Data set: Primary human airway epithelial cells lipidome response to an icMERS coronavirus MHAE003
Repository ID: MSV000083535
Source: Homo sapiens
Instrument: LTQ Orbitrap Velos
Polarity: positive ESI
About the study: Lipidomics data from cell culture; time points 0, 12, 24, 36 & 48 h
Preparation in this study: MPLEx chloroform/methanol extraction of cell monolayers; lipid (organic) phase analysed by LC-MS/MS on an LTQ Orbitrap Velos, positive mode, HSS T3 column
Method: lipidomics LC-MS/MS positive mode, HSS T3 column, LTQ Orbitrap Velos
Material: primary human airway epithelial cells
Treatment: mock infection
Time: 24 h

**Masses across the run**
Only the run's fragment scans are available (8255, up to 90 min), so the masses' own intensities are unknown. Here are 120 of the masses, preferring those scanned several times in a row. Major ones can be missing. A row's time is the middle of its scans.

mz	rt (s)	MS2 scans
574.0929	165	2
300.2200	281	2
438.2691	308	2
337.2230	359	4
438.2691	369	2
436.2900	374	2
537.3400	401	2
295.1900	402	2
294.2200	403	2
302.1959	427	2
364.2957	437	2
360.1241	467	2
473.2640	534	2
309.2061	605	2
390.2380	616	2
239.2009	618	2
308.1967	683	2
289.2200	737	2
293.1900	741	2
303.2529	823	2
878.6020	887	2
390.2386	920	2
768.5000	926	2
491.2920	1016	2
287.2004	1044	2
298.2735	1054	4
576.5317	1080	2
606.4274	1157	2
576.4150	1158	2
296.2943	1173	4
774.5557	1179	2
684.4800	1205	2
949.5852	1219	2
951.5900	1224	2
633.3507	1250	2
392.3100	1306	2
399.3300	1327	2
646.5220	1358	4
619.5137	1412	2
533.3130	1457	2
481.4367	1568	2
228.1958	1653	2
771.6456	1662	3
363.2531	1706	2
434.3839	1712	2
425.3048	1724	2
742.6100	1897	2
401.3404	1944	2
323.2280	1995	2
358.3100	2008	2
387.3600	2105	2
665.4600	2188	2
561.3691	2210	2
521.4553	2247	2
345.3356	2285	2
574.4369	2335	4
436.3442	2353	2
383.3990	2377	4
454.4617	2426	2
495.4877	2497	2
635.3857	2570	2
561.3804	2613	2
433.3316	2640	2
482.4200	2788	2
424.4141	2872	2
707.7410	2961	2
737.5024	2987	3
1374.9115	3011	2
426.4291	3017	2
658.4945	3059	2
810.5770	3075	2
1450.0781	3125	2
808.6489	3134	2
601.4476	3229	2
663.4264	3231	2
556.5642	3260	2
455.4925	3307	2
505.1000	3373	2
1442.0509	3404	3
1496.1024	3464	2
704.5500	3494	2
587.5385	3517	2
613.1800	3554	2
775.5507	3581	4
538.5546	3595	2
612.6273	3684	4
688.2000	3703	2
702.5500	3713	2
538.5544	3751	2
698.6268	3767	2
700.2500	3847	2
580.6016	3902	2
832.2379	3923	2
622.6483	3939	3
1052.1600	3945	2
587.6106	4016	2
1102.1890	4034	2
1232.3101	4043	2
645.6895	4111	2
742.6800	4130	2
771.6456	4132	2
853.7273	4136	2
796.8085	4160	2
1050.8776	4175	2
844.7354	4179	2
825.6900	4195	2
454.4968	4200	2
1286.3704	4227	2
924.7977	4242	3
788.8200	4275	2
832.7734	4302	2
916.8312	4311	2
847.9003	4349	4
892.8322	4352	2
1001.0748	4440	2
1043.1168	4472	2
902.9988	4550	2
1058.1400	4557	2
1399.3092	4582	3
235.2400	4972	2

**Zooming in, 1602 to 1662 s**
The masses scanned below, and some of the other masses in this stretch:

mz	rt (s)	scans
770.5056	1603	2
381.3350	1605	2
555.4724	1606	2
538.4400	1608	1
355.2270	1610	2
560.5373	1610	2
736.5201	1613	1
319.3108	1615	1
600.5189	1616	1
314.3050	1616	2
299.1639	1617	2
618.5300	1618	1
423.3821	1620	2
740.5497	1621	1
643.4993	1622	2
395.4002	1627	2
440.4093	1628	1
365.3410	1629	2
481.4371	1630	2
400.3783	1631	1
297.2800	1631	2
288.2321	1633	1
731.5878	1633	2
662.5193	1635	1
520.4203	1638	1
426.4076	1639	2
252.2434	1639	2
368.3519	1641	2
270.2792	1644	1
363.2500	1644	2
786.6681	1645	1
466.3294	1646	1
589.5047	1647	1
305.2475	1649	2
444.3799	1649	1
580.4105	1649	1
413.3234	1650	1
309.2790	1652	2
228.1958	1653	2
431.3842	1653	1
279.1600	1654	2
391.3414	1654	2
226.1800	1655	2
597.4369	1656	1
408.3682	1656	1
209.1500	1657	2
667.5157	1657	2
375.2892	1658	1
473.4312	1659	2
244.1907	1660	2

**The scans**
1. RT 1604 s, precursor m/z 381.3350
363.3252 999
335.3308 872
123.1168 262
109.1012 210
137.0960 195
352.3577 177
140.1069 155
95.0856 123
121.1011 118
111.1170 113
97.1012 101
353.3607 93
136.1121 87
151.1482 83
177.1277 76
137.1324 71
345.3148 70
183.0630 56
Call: The ion is C24H45O3+.
Peaks:
95.0856: C7H11+
97.1012: C7H13+
109.1012: C8H13+
111.1170: C8H15+
121.1011: C9H13+
123.1168: C9H15+
137.0960: C9H13O+
137.1324: C10H17+
151.1482: C11H19+
177.1277: C12H17O+
335.3308: C23H43O+ (loss of CH2O2)
345.3148: C24H41O+ (loss of 2 H2O)
363.3252: C24H43O2+ (loss of H2O)

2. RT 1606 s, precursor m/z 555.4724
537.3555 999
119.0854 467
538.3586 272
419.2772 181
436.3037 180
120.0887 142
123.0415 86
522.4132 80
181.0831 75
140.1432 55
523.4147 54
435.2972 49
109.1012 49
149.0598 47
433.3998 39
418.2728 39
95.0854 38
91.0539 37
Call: Fragments with one fitting formula: 140.1432 C9H18N+, 119.0854 C9H11+. No confident formula. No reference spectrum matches.

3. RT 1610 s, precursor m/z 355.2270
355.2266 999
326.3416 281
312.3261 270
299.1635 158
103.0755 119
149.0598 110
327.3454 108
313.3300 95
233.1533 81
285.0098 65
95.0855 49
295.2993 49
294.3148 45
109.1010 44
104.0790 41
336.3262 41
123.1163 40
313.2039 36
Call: Likely formula C23H30O3 ([M+H]+, ion C23H31O3+).

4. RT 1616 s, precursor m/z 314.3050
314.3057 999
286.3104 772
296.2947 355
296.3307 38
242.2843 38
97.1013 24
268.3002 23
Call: Likely formula C19H39NO2 ([M+H]+, ion C19H40NO2+).
Peaks:
242.2843: C16H36N+ (loss of C3H4O2)
286.3104: C18H40NO+ (loss of CO)
296.2947: C19H38NO+ (loss of H2O)
314.3057: C19H40NO2+ (precursor)

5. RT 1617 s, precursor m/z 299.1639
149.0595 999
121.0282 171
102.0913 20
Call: Likely formula C19H22O3 ([M+H]+, ion C19H23O3+).
Peaks:
121.0282: C7H5O2+
149.0595: C9H9O2+

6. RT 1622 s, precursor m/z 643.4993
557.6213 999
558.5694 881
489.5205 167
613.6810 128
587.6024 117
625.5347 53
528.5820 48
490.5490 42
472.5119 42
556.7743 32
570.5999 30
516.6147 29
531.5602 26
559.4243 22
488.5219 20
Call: Reads as inorganic or metal-containing ion. This scan alone may not settle the call.

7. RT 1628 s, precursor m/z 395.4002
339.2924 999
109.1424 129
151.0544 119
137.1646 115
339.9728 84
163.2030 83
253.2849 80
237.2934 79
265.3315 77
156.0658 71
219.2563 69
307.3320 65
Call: Ion formula probably C25H51N2O+. This scan alone may not settle the call. Much of the strong signal is not assigned to this ion.

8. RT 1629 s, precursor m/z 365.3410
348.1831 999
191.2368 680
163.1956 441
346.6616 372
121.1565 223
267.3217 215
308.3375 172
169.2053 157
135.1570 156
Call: The ion is C24H45O2+. This scan alone may not settle the call. Much of the strong signal is not assigned to this ion.

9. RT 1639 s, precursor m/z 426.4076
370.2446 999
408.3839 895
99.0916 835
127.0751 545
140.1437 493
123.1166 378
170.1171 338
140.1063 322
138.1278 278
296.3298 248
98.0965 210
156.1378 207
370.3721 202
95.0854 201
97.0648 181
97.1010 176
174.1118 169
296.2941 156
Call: Fragments with one fitting formula: 140.1437 C9H18N+, 138.1278 C9H16N+, 123.1166 C9H15+, 99.0916 C5H11N2+, 98.0965 C6H12N+, 97.1010 C7H13+, 95.0854 C7H11+. No confident formula. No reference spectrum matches.

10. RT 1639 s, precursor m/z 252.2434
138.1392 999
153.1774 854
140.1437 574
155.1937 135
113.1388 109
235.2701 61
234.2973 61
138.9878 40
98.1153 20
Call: The ion is C15H30N3+. This scan alone may not settle the call.

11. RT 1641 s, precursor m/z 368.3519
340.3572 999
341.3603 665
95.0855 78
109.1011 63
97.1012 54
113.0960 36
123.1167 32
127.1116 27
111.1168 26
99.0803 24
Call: Likely formula C23H45NO2 ([M+H]+, ion C23H46NO2+).
Ranked candidates for C23H45NO2 [M+H]+:
CCCCCCCCCCCCCCCCCCCCCC(=O)NC=O (in silico): 10%
not listed: 90%
Peaks:
95.0855: C7H11+
97.1012: C7H13+
109.1011: C8H13+
340.3572: C22H46NO+ (loss of CO)

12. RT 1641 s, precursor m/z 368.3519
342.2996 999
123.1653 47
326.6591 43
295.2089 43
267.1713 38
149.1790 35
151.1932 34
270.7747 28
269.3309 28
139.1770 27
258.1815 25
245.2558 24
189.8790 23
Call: Ion formula probably C23H46NO2+. Much of the strong signal is not assigned to this ion.

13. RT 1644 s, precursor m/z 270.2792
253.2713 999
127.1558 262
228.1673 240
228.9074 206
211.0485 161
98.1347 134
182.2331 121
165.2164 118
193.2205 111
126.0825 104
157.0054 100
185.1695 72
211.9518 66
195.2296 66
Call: Ion formula probably C17H36NO+. This scan alone may not settle the call. Much of the strong signal is not assigned to this ion.

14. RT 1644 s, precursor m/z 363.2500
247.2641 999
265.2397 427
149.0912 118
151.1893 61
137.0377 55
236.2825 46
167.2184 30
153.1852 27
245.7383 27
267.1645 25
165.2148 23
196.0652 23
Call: The ion is C22H35O4+. This scan alone may not settle the call. Much of the strong signal is not assigned to this ion.

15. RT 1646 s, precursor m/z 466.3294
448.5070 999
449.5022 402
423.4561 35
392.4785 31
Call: Ion formula probably C23H49NO6P+. This scan alone may not settle the call. Much of the strong signal is not assigned to this ion.

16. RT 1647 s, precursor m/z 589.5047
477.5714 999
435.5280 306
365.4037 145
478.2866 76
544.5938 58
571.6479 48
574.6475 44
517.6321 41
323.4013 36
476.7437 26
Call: Reads as inorganic or metal-containing ion. This scan alone may not settle the call.

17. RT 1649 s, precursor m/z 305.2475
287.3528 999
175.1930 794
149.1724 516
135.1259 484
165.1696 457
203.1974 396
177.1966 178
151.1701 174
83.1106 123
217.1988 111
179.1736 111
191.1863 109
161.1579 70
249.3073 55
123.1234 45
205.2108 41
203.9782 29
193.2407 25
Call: The ion is C20H33O2+. This scan alone may not settle the call. Much of the strong signal is not assigned to this ion.

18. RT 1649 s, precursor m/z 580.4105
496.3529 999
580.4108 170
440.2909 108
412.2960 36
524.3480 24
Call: Ion formula probably C35H54N3O4+.
Peaks:
440.2909: C26H38N3O3+
496.3529: C30H46N3O3+ (loss of C5H8O)
580.4108: C35H54N3O4+ (precursor)

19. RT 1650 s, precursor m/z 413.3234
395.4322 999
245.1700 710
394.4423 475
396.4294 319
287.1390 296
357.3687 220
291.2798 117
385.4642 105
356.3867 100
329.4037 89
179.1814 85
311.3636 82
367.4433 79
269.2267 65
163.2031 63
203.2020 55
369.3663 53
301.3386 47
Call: The ion is C22H46NaO5+. This ion alone may not settle the call.

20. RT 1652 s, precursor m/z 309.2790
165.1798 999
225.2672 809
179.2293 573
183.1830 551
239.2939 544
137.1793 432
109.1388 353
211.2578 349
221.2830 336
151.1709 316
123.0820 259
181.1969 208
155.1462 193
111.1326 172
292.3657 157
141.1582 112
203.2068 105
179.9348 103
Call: The ion is C20H37O2+. This scan alone may not settle the call. Much of the strong signal is not assigned to this ion.

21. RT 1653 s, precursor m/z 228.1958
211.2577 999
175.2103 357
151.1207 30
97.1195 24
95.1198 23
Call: The ion is C13H26NO2+. Much of the strong signal is not assigned to this ion.

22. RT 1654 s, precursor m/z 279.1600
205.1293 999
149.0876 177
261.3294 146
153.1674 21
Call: Ion formula probably C16H23O4+. This scan alone may not settle the call. Much of the strong signal is not assigned to this ion.

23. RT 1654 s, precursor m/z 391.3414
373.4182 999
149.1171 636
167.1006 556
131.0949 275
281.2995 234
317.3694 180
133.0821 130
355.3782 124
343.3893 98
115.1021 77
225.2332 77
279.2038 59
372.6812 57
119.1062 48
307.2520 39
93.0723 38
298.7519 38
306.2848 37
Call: The ion is C22H47O5+. This scan alone may not settle the call. Much of the strong signal is not assigned to this ion.

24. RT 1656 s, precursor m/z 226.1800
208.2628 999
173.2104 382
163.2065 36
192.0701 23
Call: The ion is C13H24NO2+. This scan alone may not settle the call. Much of the strong signal is not assigned to this ion.

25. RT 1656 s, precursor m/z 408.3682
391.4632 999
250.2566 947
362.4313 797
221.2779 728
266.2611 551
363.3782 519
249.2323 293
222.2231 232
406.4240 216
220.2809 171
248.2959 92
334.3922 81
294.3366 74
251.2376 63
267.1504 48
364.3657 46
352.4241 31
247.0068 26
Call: Ion formula probably C22H50NO5+. This ion alone may not settle the call. Much of the strong signal is not assigned to this ion.

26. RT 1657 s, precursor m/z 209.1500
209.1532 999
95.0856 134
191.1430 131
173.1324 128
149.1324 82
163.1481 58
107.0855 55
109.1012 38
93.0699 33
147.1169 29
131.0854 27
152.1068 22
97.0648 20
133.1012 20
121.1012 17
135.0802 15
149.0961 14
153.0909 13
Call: No confident formula. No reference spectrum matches.

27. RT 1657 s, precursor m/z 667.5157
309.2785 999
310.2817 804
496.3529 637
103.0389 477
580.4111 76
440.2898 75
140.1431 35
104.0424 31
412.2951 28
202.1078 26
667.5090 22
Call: Reads as inorganic or metal-containing ion. This scan alone may not settle the call.

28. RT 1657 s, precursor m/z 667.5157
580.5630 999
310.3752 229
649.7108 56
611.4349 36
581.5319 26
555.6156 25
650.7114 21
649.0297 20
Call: Reads as inorganic or metal-containing ion. This scan alone may not settle the call.

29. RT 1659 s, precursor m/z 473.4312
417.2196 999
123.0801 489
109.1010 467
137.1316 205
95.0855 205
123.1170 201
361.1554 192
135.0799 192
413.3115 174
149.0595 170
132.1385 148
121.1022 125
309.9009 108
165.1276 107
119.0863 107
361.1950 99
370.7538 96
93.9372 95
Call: Fragments with one fitting formula: 132.1385 C7H18NO+, 123.1170 C9H15+, 119.0863 C9H11+, 109.1010 C8H13+, 95.0855 C7H11+. No confident formula. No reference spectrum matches.

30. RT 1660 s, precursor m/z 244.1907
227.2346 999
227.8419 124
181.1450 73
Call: Ion formula probably C13H26NO3+. Much of the strong signal is not assigned to this ion.

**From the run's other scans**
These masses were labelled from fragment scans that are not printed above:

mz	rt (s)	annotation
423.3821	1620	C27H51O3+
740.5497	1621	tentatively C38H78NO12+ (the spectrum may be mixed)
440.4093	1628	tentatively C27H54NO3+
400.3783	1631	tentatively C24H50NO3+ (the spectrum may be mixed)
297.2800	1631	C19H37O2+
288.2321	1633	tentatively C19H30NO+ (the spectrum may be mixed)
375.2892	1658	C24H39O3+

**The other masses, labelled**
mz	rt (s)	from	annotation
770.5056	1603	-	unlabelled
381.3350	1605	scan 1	C24H45O3+
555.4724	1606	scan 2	unlabelled
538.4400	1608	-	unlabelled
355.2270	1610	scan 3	probably C23H30O3 [M+H]+
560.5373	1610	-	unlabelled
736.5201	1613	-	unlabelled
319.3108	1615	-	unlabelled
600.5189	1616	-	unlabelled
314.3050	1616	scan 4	probably C19H39NO2 [M+H]+
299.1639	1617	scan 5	probably C19H22O3 [M+H]+
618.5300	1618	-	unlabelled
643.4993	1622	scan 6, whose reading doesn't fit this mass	unlabelled
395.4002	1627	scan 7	tentatively C25H51N2O+ (the spectrum may be mixed)
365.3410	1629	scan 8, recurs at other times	probably C24H45O2+ (the spectrum may be mixed) (perhaps background, or a peak's tail)
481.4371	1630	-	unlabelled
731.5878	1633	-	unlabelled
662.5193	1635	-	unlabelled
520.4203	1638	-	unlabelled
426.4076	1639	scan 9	unlabelled
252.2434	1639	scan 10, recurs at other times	probably C15H30N3+ (perhaps background, or a peak's tail)
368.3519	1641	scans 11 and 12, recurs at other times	probably C23H45NO2 [M+H]+ (perhaps background, or a peak's tail)
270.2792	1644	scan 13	tentatively C17H36NO+ (the spectrum may be mixed)
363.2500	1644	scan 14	probably C22H35O4+ (the spectrum may be mixed)
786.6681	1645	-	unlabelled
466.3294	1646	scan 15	tentatively C23H49NO6P+ (the spectrum may be mixed)
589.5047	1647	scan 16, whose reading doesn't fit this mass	unlabelled
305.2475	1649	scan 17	probably C20H33O2+ (the spectrum may be mixed)
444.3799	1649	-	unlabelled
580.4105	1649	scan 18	tentatively C35H54N3O4+
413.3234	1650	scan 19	probably C22H46NaO5+
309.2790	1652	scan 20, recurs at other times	probably C20H37O2+ (the spectrum may be mixed) (perhaps background, or a peak's tail)
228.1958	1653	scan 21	probably C13H26NO2+ (the spectrum may be mixed)
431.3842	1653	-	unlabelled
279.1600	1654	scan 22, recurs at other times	tentatively C16H23O4+ (the spectrum may be mixed) (perhaps background, or a peak's tail)
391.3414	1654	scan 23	probably C22H47O5+ (the spectrum may be mixed)
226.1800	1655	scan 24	probably C13H24NO2+ (the spectrum may be mixed)
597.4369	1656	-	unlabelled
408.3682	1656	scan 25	tentatively C22H50NO5+ (the spectrum may be mixed)
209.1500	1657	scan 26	unlabelled
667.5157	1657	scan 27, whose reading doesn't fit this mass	unlabelled
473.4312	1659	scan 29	unlabelled
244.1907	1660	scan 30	tentatively C13H26NO3+ (the spectrum may be mixed)